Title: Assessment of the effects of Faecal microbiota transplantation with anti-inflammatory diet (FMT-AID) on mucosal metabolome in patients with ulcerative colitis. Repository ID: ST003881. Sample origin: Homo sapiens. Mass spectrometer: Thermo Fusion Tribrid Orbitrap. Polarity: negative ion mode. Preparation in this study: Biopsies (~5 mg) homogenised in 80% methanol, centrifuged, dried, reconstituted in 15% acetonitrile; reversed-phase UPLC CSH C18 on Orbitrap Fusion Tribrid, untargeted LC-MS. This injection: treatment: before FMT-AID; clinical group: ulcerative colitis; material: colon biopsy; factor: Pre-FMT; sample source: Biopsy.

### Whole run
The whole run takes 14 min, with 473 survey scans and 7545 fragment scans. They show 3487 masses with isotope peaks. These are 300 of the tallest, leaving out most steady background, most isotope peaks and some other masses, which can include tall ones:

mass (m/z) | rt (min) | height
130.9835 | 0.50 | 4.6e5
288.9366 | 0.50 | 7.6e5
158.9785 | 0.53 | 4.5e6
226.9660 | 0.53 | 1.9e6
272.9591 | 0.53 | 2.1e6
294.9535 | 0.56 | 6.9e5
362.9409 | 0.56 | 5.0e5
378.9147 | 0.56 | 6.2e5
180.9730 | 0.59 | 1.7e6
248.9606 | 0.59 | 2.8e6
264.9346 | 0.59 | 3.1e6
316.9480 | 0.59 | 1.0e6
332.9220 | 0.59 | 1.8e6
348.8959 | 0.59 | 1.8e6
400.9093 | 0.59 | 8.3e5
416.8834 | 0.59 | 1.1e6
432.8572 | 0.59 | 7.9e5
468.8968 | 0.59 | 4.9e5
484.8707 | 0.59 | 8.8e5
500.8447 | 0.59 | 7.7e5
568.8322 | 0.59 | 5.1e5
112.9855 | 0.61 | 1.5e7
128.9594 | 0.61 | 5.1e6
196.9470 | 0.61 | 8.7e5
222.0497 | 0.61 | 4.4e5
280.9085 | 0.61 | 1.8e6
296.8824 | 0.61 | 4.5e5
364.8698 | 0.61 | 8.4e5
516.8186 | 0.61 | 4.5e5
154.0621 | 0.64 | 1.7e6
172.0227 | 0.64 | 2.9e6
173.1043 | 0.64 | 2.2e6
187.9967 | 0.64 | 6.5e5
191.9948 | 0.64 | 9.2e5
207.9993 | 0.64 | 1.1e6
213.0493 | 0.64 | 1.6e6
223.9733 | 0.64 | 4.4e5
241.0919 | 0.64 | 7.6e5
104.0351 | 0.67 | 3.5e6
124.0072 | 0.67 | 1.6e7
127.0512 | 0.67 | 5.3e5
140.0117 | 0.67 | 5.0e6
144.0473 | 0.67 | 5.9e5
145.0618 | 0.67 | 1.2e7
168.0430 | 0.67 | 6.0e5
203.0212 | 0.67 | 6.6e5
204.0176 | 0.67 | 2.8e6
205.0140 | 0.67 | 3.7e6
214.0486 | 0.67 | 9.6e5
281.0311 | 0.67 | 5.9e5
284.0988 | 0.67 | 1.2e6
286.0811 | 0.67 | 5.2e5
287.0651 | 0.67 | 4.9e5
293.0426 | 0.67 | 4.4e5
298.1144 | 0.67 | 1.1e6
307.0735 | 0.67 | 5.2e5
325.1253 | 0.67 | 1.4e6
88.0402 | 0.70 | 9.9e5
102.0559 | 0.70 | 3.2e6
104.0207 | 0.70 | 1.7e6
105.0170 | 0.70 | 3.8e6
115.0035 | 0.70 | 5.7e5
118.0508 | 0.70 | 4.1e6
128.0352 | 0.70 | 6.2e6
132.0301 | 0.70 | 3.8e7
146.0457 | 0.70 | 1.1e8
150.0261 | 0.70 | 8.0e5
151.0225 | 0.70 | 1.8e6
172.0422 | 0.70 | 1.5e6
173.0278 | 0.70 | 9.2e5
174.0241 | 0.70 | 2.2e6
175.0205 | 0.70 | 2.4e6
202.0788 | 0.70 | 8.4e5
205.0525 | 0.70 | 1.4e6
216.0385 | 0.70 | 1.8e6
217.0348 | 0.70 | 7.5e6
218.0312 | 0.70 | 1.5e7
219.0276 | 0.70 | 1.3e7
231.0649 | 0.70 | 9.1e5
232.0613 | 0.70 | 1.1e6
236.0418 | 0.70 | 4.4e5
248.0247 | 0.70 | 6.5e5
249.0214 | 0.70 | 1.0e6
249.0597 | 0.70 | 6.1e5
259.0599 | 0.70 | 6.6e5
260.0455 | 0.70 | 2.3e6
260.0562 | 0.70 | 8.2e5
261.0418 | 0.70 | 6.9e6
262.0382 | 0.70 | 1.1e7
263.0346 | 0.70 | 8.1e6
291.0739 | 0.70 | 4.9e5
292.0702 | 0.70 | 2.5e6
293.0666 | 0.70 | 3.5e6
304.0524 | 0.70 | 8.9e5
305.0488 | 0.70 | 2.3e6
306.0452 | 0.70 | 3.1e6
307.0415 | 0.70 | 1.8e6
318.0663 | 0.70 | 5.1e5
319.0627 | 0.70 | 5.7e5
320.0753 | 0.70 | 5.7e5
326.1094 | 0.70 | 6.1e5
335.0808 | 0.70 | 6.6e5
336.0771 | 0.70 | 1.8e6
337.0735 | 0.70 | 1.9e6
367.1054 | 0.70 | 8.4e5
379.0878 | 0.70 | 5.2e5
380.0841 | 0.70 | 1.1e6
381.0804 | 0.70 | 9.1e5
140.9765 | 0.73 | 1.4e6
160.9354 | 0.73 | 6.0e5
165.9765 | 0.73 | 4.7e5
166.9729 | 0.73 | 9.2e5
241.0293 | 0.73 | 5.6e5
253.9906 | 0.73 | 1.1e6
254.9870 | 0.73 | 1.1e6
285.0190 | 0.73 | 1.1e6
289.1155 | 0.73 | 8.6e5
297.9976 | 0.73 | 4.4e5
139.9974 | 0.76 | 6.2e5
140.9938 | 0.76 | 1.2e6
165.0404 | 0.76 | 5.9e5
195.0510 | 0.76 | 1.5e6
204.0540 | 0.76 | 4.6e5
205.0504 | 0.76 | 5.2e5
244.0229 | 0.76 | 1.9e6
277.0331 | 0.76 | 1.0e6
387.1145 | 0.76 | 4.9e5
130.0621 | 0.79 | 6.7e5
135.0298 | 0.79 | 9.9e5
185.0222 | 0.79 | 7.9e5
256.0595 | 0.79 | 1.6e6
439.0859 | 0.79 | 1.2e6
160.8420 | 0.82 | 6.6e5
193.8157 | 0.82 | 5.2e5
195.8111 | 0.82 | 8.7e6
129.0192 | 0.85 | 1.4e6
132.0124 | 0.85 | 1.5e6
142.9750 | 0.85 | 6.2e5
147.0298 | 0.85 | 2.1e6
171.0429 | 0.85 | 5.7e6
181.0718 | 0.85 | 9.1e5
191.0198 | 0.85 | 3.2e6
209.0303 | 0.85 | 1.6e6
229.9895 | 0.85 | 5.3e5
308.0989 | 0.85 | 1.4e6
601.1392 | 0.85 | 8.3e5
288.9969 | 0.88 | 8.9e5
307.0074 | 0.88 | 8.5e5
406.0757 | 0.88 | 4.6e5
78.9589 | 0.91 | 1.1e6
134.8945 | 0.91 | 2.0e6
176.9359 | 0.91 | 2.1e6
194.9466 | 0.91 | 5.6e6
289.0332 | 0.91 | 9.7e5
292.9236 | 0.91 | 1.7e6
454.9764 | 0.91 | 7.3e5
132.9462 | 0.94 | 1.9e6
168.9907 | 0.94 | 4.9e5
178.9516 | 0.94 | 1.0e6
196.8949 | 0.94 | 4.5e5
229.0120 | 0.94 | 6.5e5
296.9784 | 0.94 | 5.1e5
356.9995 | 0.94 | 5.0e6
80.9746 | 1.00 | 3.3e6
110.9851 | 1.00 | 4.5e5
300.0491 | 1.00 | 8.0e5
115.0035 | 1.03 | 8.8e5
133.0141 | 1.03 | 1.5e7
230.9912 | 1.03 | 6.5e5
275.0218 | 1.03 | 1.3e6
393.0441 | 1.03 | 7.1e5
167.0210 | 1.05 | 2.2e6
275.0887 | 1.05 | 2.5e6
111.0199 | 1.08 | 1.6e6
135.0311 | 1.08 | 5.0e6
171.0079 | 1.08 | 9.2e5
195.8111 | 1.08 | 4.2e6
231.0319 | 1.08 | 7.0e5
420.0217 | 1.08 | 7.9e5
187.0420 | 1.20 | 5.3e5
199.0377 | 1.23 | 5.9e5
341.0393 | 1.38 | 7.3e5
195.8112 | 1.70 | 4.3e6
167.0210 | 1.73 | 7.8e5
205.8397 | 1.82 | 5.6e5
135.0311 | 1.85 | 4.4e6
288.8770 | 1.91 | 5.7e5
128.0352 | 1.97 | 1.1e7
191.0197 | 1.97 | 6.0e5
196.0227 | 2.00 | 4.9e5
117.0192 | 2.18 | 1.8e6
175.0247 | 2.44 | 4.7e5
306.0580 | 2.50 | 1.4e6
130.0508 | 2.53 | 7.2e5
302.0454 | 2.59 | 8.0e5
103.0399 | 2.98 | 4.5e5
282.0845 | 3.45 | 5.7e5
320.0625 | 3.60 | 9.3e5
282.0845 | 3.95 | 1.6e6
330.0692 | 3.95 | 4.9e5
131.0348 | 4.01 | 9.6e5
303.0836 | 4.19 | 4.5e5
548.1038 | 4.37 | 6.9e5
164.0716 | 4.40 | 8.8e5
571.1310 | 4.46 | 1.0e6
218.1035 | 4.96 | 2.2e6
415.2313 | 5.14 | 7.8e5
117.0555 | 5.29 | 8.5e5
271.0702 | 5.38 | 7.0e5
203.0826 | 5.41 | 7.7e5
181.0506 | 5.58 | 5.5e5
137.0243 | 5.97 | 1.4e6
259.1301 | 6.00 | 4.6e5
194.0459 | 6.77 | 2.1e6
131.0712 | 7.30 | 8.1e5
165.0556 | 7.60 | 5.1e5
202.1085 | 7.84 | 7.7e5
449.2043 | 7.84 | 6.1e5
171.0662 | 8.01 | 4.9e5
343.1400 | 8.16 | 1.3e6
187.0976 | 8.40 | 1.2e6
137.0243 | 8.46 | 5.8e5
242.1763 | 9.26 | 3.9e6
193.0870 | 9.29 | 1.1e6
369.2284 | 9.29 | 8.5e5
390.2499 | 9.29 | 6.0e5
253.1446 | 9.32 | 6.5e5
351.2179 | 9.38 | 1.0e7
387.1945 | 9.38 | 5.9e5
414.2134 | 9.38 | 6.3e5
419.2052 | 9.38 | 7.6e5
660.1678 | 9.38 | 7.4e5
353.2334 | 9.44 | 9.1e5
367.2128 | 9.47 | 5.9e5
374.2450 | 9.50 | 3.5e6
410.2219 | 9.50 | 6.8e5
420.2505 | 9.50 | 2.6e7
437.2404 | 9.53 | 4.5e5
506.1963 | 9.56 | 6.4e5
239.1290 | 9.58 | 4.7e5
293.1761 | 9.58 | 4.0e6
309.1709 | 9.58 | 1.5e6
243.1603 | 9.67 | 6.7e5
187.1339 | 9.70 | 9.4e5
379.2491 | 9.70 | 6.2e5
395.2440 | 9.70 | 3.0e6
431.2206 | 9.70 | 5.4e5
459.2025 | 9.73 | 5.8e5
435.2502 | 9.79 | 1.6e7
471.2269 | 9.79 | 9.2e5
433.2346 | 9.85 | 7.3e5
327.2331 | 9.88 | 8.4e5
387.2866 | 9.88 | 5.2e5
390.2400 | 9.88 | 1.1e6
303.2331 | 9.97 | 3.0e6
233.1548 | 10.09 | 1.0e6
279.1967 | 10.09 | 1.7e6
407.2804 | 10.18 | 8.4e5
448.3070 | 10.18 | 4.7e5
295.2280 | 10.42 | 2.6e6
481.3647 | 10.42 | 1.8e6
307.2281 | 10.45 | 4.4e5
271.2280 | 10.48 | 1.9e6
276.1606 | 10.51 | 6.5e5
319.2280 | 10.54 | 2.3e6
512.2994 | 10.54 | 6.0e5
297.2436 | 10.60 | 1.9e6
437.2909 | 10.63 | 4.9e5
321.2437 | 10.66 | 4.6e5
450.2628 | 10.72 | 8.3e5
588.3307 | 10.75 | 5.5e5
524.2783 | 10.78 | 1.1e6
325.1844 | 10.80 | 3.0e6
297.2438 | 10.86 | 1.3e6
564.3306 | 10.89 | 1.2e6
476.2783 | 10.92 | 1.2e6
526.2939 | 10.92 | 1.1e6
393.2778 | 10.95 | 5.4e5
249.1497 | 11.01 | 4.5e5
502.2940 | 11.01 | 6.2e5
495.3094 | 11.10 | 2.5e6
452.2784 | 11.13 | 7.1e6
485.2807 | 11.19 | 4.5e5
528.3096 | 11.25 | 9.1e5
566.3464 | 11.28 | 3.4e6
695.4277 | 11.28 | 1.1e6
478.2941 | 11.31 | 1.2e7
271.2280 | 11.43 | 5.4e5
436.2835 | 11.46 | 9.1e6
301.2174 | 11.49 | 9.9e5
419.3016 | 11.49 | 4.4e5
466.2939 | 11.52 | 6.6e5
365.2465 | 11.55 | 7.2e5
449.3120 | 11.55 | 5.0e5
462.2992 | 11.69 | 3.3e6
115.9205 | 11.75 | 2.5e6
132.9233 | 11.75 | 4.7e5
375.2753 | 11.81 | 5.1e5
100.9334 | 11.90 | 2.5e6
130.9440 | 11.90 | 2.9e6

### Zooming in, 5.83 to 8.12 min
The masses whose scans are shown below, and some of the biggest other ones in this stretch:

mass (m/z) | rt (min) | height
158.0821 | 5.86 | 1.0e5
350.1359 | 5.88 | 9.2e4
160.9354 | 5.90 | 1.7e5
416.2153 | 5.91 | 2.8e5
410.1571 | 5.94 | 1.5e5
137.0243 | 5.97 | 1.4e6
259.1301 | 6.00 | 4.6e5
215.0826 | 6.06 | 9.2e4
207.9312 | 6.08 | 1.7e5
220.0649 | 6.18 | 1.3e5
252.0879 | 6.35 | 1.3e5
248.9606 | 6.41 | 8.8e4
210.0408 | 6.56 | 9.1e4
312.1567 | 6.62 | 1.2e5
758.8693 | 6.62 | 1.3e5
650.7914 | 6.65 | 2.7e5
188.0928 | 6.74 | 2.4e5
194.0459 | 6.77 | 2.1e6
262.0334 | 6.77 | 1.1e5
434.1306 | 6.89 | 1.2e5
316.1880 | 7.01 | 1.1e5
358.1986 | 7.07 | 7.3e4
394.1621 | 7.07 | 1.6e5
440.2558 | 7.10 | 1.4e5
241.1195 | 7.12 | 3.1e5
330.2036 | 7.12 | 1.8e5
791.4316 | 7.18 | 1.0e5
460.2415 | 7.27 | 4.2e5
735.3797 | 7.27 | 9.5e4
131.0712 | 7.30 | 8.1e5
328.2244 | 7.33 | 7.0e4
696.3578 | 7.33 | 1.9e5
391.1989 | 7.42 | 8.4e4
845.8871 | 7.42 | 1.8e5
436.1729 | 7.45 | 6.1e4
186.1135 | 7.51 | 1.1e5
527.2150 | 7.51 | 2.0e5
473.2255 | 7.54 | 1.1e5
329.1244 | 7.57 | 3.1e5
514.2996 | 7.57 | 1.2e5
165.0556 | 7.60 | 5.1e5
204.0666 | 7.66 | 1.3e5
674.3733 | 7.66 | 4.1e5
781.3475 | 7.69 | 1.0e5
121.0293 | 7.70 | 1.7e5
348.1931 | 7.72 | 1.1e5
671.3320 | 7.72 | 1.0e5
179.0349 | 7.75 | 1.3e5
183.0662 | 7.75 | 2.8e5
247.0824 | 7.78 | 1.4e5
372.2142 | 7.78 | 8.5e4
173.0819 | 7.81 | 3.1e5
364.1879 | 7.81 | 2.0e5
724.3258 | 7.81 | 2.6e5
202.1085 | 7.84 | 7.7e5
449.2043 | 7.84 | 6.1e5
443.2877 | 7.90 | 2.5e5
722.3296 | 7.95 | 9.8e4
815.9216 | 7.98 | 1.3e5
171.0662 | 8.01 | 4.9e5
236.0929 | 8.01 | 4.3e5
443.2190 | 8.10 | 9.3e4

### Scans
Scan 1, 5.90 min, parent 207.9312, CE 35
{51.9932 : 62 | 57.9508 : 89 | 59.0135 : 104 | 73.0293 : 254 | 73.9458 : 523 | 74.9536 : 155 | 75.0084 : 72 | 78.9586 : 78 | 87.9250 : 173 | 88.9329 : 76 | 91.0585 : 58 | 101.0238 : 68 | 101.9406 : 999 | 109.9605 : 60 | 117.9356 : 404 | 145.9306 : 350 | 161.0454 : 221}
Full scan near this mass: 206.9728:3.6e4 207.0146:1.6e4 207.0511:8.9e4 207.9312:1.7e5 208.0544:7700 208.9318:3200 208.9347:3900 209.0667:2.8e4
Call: Likely inorganic or metal-containing ion. Estimated probability 0.80.

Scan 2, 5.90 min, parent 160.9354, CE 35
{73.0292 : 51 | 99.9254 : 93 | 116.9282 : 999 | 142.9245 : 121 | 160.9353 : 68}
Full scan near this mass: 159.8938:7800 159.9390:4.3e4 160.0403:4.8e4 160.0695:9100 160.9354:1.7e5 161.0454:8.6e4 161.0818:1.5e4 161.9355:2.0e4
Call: Likely inorganic or metal-containing ion. Estimated probability 0.80.

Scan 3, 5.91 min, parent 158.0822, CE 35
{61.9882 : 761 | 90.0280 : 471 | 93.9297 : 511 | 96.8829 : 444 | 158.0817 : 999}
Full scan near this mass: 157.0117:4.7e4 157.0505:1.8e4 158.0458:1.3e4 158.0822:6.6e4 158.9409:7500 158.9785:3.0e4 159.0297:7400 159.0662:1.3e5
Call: Best ion formula, uncertain: C7H12NO3-.

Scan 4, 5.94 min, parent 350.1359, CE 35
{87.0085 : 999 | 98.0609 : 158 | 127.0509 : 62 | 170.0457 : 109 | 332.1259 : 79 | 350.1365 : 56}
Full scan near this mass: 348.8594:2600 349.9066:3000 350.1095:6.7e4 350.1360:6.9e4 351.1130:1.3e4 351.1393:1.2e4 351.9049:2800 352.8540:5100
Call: Likely formula C16H21N3O6 ([M-H]-, ion C16H20N3O6-). Estimated probability 0.98.
Structure candidates for C16H21N3O6 [M-H]-, most likely first: Glu-Phe-Gly, NC(CCC(=O)O)C(=O)NC(Cc1ccccc1)C(=O)NCC(=O)O 0.13; not listed 0.87
Fragment ions: 350.1365 = precursor; 170.0457 = C7H8NO4-; 127.0509 = C5H7N2O2-; 98.0609 = C5H8NO-; 87.0085 = C3H3O3-

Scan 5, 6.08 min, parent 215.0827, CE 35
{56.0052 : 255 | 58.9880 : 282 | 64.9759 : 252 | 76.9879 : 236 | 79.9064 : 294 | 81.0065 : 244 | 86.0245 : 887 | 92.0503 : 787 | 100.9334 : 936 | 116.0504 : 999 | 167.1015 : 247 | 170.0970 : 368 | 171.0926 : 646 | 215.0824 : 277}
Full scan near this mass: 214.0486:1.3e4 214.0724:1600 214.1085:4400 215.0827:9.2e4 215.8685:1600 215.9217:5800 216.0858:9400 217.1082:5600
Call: Likely formula C12H12N2O2 ([M-H]-, ion C12H11N2O2-). Estimated probability 0.94.
Fragment ions: 215.0824 = precursor; 171.0926 = C11H11N2- (CO2 lost); 116.0504 = C8H6N- (C4H5NO2 lost); 92.0503 = C6H6N-; 86.0245 = C3H4NO2-

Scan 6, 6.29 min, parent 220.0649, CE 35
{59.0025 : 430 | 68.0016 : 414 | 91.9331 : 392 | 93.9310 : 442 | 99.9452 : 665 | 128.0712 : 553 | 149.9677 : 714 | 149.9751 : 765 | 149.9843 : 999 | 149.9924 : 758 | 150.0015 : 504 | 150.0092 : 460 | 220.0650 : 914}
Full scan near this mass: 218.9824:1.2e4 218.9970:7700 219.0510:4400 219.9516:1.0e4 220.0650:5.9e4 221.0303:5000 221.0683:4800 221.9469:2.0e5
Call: Ion formula C8H14NO4S-; adduct and structure open. This scan alone may not settle the call. Some main peaks are unassigned, so the spectrum may be mixed.

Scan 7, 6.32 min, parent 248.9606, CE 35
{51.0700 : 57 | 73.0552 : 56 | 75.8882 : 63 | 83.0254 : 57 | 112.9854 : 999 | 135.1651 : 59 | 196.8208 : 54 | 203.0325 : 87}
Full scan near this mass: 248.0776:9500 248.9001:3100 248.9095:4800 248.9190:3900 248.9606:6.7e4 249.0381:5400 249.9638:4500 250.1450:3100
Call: Likely inorganic or metal-containing ion. This scan alone may not settle the call. Estimated probability 0.78.

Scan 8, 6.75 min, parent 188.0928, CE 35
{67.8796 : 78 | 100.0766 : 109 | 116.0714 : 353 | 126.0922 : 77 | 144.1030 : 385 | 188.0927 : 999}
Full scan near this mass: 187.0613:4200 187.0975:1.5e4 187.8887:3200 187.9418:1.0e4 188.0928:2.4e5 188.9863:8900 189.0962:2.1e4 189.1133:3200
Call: Likely formula C8H15NO4 ([M-H]-, ion C8H14NO4-). Estimated probability 0.99. Class: Carboxylic acids and derivatives.
Structure candidates for C8H15NO4 [M-H]-, most likely first: N-Lactoyl-valine (N-Lac-Val), CC(O)C(=O)NC(C(=O)O)C(C)C 0.45; not listed 0.55
Fragment ions: 188.0927 = precursor; 144.1030 = C7H14NO2- (CO2 lost); 126.0922 = C7H12NO- (CH2O3 lost); 116.0714 = C5H10NO2- (C3H4O2 lost); 100.0766 = C5H10NO- (C3H4O3 lost)

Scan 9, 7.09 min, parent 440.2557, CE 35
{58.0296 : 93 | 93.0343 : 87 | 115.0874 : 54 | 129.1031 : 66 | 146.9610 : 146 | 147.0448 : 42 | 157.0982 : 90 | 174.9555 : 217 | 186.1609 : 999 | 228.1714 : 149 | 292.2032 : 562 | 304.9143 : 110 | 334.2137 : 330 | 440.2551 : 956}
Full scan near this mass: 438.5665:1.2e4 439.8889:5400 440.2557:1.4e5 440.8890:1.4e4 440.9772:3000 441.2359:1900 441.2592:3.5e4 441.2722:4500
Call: Best formula C25H35N3O4 as [M-H]-; not identified further.
Fragment ions: 440.2551 = precursor; 334.2137 = C18H28N3O3-; 292.2032 = C16H26N3O2-; 228.1714 = C11H22N3O2-; 186.1609 = C9H20N3O-; 157.0982 = C7H13N2O2-; 147.0448 = C9H7O2-; 129.1031 = C6H13N2O-; 115.0874 = C5H11N2O-; 93.0343 = C6H5O-; 58.0296 = C2H4NO-

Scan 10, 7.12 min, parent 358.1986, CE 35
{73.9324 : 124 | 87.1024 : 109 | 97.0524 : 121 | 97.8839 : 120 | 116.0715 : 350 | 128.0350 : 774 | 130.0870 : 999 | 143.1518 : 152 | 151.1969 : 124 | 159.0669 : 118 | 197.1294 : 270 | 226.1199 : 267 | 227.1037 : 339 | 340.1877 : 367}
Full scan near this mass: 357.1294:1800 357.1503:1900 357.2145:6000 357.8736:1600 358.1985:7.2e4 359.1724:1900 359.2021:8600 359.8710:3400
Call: Likely formula C16H29N3O6 ([M-H]-, ion C16H28N3O6-). Estimated probability 0.90.
Fragment ions: 340.1877 = C16H26N3O5- (H2O lost); 227.1037 = C10H15N2O4-; 226.1199 = C10H16N3O3-; 197.1294 = C10H17N2O2-; 159.0669 = C7H11O4-; 130.0870 = C6H12NO2-; 128.0350 = C5H6NO3-; 116.0715 = C5H10NO2-

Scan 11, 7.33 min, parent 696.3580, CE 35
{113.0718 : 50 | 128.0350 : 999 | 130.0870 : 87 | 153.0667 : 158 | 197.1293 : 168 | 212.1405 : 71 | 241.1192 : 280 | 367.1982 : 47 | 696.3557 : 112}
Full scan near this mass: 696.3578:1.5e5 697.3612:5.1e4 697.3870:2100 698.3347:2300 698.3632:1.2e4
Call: Likely formula C31H51N7O11 ([M-H]-, ion C31H50N7O11-). Estimated probability 0.94. Class: Polypeptides.
Fragment ions: 696.3557 = precursor; 367.1982 = C17H27N4O5-; 241.1192 = C11H17N2O4-; 212.1405 = C10H18N3O2-; 197.1293 = C10H17N2O2-; 153.0667 = C7H9N2O2-; 130.0870 = C6H12NO2-; 128.0350 = C5H6NO3-; 113.0718 = C5H9N2O-

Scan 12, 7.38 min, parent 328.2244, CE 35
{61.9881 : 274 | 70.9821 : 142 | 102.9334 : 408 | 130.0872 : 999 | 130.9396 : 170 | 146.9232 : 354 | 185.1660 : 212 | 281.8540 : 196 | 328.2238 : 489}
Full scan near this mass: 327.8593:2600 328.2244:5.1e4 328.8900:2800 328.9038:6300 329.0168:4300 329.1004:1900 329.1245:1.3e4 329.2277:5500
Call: Ion formula C16H30N3O4-; adduct and structure open. This scan alone may not settle the call. Estimated probability 0.98.
Fragment ions: 328.2238 = precursor; 185.1660 = C10H21N2O-; 130.0872 = C6H12NO2-

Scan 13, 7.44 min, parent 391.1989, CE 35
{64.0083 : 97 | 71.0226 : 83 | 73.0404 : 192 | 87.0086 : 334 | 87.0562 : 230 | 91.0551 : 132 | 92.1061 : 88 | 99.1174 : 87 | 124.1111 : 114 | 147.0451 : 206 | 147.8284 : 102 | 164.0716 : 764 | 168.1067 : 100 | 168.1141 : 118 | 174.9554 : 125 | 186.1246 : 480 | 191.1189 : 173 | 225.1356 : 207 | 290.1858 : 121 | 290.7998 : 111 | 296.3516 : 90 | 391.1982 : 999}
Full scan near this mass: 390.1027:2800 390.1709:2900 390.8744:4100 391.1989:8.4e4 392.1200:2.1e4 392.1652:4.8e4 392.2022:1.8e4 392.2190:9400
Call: Likely formula C19H28N4O5 ([M-H]-, ion C19H27N4O5-). Estimated probability 0.96.
Structure candidates for C19H28N4O5 [M-H]-, most likely first: CC(NC(=O)C(NC(=O)CN)C(C)C)C(=O)NC(Cc1ccccc1)C(=O)O (in silico) 0.17; not listed 0.83
Fragment ions: 391.1982 = precursor; 225.1356 = C10H17N4O2-; 191.1189 = C11H15N2O-; 186.1246 = C8H16N3O2-; 168.1141 = C8H14N3O-; 164.0716 = C9H10NO2-; 147.0451 = C9H7O2-; 99.1174 = C7H15-; 91.0551 = C7H7-; 87.0562 = C3H7N2O-; 87.0086 = C3H3O3-; 73.0404 = C2H5N2O-

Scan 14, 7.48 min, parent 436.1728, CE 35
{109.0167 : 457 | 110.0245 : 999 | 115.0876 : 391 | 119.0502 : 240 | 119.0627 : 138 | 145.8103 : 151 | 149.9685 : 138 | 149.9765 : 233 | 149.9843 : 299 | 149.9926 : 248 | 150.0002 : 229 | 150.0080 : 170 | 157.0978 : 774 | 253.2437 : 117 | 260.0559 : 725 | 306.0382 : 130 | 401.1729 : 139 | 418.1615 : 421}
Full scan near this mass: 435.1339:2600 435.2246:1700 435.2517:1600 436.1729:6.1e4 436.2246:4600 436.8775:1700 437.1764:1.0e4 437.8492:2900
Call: Likely formula C20H27N3O8 ([M-H]-, ion C20H26N3O8-). Estimated probability 0.94. Class: Polypeptides.
Structure candidates for C20H27N3O8 [M-H]-, most likely first: CC(=O)NC(C(=O)NC(CC(=O)O)C(=O)NC(Cc1ccc(O)cc1)C(=O)O)C(C)C (in silico) 0.22; not listed 0.78
Fragment ions: 418.1615 = C20H24N3O7- (H2O lost); 306.0382 = C14H10O8-•; 260.0559 = C13H10NO5-; 157.0978 = C7H13N2O2-; 149.9685 = C2NO7-; 119.0502 = C8H7O-; 115.0876 = C5H11N2O-; 110.0245 = C5H4NO2-; 109.0167 = C5H3NO2-•

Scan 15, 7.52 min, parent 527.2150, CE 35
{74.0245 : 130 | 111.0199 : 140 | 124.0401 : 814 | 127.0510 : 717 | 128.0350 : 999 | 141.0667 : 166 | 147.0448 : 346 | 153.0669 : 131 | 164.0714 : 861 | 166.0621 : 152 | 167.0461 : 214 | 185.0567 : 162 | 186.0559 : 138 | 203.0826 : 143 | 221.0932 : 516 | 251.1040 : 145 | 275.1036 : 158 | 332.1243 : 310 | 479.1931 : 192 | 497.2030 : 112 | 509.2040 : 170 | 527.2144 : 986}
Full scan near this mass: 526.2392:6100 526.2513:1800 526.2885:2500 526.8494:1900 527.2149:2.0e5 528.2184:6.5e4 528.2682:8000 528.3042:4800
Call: Likely formula C26H32N4O8 ([M-H]-, ion C26H31N4O8-). Estimated probability 0.99. Class: Polypeptides.
Structure candidates for C26H32N4O8 [M-H]-, most likely first: NC(Cc1ccccc1)C(=O)NC(CCC(=O)O)C(=O)NC(CO)C(=O)NC(Cc1ccccc1)C(=O)O (in silico) 0.18; not listed 0.82
Fragment ions: 527.2144 = precursor; 509.2040 = C26H29N4O7- (H2O lost); 497.2030 = C25H29N4O7- (CH2O lost); 479.1931 = C25H27N4O6- (CH4O2 lost); 332.1243 = C16H18N3O5-; 275.1036 = C14H15N2O4-; 251.1040 = C12H15N2O4-; 221.0932 = C11H13N2O3-; 203.0826 = C11H11N2O2-; 186.0559 = C11H8NO2-; 185.0567 = C7H9N2O4-; 167.0461 = C7H7N2O3-; 166.0621 = C7H8N3O2-; 164.0714 = C9H10NO2-; 153.0669 = C7H9N2O2-; 147.0448 = C9H7O2-; 141.0667 = C6H9N2O2-; 128.0350 = C5H6NO3-; 127.0510 = C5H7N2O2-; 124.0401 = C6H6NO2-; 111.0199 = C4H3N2O2-; 74.0245 = C2H4NO2-

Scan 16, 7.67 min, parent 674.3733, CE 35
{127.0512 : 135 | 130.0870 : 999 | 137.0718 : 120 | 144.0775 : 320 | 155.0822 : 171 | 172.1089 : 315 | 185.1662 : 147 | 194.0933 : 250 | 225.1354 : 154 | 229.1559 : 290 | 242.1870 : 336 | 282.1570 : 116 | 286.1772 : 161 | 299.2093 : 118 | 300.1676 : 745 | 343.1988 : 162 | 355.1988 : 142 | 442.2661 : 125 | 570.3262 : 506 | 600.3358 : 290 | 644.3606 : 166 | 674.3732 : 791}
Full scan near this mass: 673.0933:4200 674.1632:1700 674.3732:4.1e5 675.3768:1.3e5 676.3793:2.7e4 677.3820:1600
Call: Ion formula C29H52N7O11-; adduct and structure open. Estimated probability 0.96. Class: Polypeptides.
Fragment ions: 674.3732 = precursor; 644.3606 = C28H50N7O10- (CH2O lost); 600.3358 = C26H46N7O9- (C3H6O2 lost); 355.1988 = C16H27N4O5-; 343.1988 = C15H27N4O5-; 300.1676 = C12H22N5O4-; 282.1570 = C12H20N5O3-; 242.1870 = C12H24N3O2-; 229.1559 = C11H21N2O3-; 225.1354 = C10H17N4O2-; 194.0933 = C9H12N3O2-; 185.1662 = C10H21N2O-; 172.1089 = C7H14N3O2-; 155.0822 = C7H11N2O2-; 144.0775 = C5H10N3O2-; 137.0718 = C7H9N2O-; 130.0870 = C6H12NO2-; 127.0512 = C5H7N2O2-

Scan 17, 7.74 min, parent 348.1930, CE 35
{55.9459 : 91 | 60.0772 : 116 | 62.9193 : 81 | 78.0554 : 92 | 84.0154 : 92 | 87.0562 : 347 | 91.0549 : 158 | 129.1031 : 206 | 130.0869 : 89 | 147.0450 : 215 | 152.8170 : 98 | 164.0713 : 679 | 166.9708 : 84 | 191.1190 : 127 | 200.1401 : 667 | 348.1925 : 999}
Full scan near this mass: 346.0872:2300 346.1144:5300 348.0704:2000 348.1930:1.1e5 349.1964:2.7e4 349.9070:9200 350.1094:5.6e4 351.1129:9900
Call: Ion formula C18H26N3O4-; adduct and structure open. Estimated probability 1.00.
Fragment ions: 348.1925 = precursor; 200.1401 = C9H18N3O2-; 191.1190 = C11H15N2O-; 164.0713 = C9H10NO2-; 147.0450 = C9H7O2-; 130.0869 = C6H12NO2-; 129.1031 = C6H13N2O-; 91.0549 = C7H7-; 87.0562 = C3H7N2O-; 78.0554 = C2H8NO2-

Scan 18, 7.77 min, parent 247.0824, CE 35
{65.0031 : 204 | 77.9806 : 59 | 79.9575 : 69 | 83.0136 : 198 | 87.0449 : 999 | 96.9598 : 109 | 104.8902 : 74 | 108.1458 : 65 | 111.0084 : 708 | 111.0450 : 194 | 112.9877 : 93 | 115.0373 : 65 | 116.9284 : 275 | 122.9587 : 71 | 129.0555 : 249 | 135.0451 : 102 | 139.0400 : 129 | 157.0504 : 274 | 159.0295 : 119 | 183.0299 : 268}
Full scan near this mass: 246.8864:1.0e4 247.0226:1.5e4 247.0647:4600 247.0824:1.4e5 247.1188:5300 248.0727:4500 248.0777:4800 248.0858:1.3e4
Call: Likely formula C10H16O7 ([M-H]-, ion C10H15O7-). Estimated probability 0.99. Class: Carboxylic acids and derivatives.
Structure candidates for C10H16O7 [M-H]-, most likely first: CCOC(=O)CC(O)(CC(=O)OCC)C(=O)O 0.49; 5-ethoxy-3-ethoxycarbonyl-3-hydroxy-5-oxopentanoic acid, CCOC(=O)CC(O)(CC(=O)O)C(=O)OCC 0.19; not listed 0.32
Fragment ions: 183.0299 = C8H7O5-; 159.0295 = C6H7O5- (C4H8O2 lost); 157.0504 = C7H9O4- (C3H6O3 lost); 139.0400 = C7H7O3-; 135.0451 = C8H7O2-; 129.0555 = C6H9O3-; 112.9877 = C4HO4-; 111.0450 = C6H7O2-; 111.0084 = C5H3O3-; 87.0449 = C4H7O2-; 83.0136 = C4H3O2-; 65.0031 = C4HO-

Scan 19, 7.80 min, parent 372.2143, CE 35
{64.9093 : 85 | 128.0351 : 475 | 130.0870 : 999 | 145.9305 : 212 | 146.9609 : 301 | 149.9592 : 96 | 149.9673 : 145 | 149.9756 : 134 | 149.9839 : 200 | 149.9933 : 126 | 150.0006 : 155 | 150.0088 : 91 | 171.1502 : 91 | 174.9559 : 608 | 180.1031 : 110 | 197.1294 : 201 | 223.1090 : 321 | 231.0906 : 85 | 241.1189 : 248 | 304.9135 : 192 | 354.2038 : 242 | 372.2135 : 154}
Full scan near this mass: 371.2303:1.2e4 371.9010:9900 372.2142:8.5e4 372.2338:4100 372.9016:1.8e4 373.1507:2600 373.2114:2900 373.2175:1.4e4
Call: Best ion formula, uncertain: C17H30N3O6-. Estimated probability 0.86.
Structure candidates for C17H31N3O6 [M-H]-, most likely first: CCCCC(NC(=O)C(CC(C)C)NC(=O)CCC(N)C(=O)O)C(=O)O 0.17; Leu-Glu-Leu, CC(C)CC(N)C(=O)NC(CCC(=O)O)C(=O)NC(CC(C)C)C(=O)O 0.09; Leu-Glu-Ile, CCC(C)C(NC(=O)C(CCC(=O)O)NC(=O)C(N)CC(C)C)C(=O)O 0.09; Ile-Glu-Ile, CCC(C)C(N)C(=O)NC(CCC(=O)O)C(=O)NC(C(=O)O)C(C)CC 0.07; Ile-Glu-Leu, CCC(C)C(N)C(=O)NC(CCC(=O)O)C(=O)NC(CC(C)C)C(=O)O 0.05; not listed 0.53
Fragment ions: 372.2135 = precursor; 241.1189 = C11H17N2O4-; 223.1090 = C11H15N2O3-; 197.1294 = C10H17N2O2-; 180.1031 = C10H14NO2-; 171.1502 = C9H19N2O-; 130.0870 = C6H12NO2-; 128.0351 = C5H6NO3-

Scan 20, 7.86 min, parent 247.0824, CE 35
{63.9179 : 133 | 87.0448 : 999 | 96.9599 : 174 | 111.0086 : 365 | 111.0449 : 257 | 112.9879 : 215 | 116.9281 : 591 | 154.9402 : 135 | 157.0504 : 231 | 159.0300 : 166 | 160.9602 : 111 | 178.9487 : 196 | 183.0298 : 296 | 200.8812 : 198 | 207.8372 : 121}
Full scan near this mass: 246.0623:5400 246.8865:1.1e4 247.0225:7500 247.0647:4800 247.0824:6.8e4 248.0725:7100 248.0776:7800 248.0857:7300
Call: Likely formula C10H16O7 ([M-H]-, ion C10H15O7-). Estimated probability 0.96. Class: Carboxylic acids and derivatives.
Structure candidates for C10H16O7 [M-H]-, most likely first: CCOC(=O)CC(O)(CC(=O)OCC)C(=O)O 0.49; 5-ethoxy-3-ethoxycarbonyl-3-hydroxy-5-oxopentanoic acid, CCOC(=O)CC(O)(CC(=O)O)C(=O)OCC 0.19; not listed 0.32
Fragment ions: 183.0298 = C8H7O5-; 159.0300 = C6H7O5- (C4H8O2 lost); 157.0504 = C7H9O4- (C3H6O3 lost); 112.9879 = C4HO4-; 111.0449 = C6H7O2-; 111.0086 = C5H3O3-; 87.0448 = C4H7O2-

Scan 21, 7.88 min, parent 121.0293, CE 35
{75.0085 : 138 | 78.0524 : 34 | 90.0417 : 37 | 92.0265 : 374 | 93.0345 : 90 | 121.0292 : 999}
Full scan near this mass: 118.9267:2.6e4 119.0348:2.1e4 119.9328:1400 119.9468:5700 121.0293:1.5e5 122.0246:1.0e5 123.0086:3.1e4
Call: Ion formula C7H5O2-; adduct and structure open. Estimated probability 1.00. Class: Organooxygen compounds. Possibly formed in the source.
Fragment ions: 121.0292 = precursor; 93.0345 = C6H5O- (CO lost); 92.0265 = C6H4O-•

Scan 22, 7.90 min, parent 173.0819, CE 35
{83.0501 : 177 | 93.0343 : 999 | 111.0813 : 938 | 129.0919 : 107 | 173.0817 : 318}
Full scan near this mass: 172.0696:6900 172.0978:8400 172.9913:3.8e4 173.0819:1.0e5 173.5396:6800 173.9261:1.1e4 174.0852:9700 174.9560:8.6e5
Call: Likely formula C8H14O4 ([M-H]-, ion C8H13O4-). Estimated probability 0.97. Class: Fatty Acyls.
Fragment ions: 173.0817 = precursor; 129.0919 = C7H13O2- (CO2 lost); 111.0813 = C7H11O- (CH2O3 lost); 93.0343 = C6H5O-; 83.0501 = C5H7O- (C3H6O3 lost)

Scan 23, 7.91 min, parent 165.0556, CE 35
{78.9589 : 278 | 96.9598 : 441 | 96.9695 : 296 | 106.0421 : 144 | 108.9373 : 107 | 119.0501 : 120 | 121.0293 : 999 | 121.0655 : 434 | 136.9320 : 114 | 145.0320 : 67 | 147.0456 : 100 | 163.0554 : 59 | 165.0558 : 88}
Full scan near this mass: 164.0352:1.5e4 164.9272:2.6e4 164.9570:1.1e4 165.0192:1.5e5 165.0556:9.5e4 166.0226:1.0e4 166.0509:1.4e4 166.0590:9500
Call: Ion formula C9H9O3-; adduct and structure open. Estimated probability 1.00.
Fragment ions: 165.0558 = precursor; 147.0456 = C9H7O2- (H2O lost); 121.0655 = C8H9O- (CO2 lost); 121.0293 = C7H5O2- (C2H4O lost); 119.0501 = C8H7O- (CH2O2 lost); 106.0421 = C7H6O-•

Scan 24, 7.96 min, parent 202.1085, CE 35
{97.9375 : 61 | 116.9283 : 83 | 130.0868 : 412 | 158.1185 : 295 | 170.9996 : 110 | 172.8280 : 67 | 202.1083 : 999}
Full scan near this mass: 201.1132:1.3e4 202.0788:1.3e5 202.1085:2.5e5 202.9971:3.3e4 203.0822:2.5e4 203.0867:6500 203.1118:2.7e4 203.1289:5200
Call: Likely formula C9H17NO4 ([M-H]-, ion C9H16NO4-). Estimated probability 0.96. Class: Carboxylic acids and derivatives.
Fragment ions: 202.1083 = precursor; 158.1185 = C8H16NO2- (CO2 lost); 130.0868 = C6H12NO2- (C3H4O2 lost)

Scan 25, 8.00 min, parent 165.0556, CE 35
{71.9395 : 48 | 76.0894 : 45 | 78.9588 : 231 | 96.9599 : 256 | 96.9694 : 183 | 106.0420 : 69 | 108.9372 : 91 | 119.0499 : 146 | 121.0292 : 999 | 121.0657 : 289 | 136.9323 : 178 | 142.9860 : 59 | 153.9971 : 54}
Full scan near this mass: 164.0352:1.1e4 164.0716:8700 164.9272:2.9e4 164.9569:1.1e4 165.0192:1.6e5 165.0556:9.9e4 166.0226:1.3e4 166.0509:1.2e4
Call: Ion formula C9H9O3-; adduct and structure open. Estimated probability 1.00.
Fragment ions: 121.0657 = C8H9O- (CO2 lost); 121.0292 = C7H5O2- (C2H4O lost); 119.0499 = C8H7O- (CH2O2 lost)

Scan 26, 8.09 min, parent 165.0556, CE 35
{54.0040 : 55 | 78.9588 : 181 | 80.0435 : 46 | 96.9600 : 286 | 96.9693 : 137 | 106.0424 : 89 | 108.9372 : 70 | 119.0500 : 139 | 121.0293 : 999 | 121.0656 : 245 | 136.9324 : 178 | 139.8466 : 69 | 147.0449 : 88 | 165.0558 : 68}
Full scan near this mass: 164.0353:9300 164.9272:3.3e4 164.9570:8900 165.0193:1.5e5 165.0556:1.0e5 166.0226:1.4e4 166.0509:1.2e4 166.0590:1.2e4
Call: Ion formula C9H9O3-; adduct and structure open. Estimated probability 1.00.
Fragment ions: 165.0558 = precursor; 147.0449 = C9H7O2- (H2O lost); 121.0656 = C8H9O- (CO2 lost); 121.0293 = C7H5O2- (C2H4O lost); 119.0500 = C8H7O- (CH2O2 lost)

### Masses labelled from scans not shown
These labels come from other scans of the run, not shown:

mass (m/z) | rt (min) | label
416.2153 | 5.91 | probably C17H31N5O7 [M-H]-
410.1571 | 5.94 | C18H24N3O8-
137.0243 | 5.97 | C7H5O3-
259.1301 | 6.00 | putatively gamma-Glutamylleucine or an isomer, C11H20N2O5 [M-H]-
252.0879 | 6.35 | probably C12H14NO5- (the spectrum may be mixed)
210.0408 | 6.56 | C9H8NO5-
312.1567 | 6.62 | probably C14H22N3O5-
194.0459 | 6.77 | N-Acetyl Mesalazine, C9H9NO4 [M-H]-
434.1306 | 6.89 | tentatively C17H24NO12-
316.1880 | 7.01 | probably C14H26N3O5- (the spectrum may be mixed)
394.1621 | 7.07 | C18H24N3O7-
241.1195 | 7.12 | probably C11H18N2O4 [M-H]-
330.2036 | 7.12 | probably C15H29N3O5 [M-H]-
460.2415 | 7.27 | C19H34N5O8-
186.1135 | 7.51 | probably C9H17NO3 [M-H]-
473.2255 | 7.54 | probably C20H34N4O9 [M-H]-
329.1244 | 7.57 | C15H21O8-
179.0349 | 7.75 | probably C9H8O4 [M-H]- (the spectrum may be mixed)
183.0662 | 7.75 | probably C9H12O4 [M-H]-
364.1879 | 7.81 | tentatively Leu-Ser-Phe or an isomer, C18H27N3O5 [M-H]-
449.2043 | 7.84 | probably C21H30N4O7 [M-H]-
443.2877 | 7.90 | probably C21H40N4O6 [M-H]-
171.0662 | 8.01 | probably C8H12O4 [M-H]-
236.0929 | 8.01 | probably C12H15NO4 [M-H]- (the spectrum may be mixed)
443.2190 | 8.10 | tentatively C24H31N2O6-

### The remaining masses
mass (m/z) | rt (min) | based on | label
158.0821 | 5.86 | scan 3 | tentatively C7H12NO3-
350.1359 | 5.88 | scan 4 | probably C16H21N3O6 [M-H]-
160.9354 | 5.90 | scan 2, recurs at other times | probably an inorganic or metal-containing ion (perhaps background, or a peak's tail)
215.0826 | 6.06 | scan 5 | probably C12H12N2O2 [M-H]-
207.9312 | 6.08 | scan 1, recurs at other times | probably an inorganic or metal-containing ion (perhaps background, or a peak's tail)
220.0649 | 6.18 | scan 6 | probably C8H14NO4S- (the spectrum may be mixed)
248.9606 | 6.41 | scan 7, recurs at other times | probably an inorganic or metal-containing ion (perhaps background, or a peak's tail)
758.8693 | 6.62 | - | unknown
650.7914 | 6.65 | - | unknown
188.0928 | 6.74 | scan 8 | probably C8H15NO4 [M-H]-
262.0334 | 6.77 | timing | probably [M-H+HCOONa]- of the molecule that gives 194.0459 (N-Acetyl Mesalazine)
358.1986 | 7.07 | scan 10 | probably C16H29N3O6 [M-H]-
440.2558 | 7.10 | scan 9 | probably C25H35N3O4 [M-H]-
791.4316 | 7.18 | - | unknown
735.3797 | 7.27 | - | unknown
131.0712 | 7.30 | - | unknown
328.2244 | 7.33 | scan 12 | probably C16H30N3O4-
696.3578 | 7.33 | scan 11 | probably C31H51N7O11 [M-H]-
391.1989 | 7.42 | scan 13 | probably C19H28N4O5 [M-H]-
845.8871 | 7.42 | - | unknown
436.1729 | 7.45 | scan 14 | probably C20H27N3O8 [M-H]-
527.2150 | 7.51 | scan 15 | probably C26H32N4O8 [M-H]-
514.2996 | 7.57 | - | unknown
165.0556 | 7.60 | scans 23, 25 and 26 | C9H9O3-
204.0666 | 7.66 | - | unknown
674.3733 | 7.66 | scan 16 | C29H52N7O11-
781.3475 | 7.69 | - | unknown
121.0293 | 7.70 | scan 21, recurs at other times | C7H5O2- (perhaps background, or a peak's tail)
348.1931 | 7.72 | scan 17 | C18H26N3O4-
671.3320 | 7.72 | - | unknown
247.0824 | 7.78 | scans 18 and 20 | probably C10H16O7 [M-H]-
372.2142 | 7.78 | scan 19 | tentatively C17H30N3O6-
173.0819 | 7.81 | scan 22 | probably C8H14O4 [M-H]-
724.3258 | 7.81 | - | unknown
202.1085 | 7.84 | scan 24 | probably C9H17NO4 [M-H]-
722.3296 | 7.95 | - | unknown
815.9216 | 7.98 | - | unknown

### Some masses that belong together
- At 6.77 min, 2 masses probably come from one molecule, N-Acetyl Mesalazine (C9H9NO4): 194.0459 [M-H]- and 262.0334 [M-H+HCOONa]-.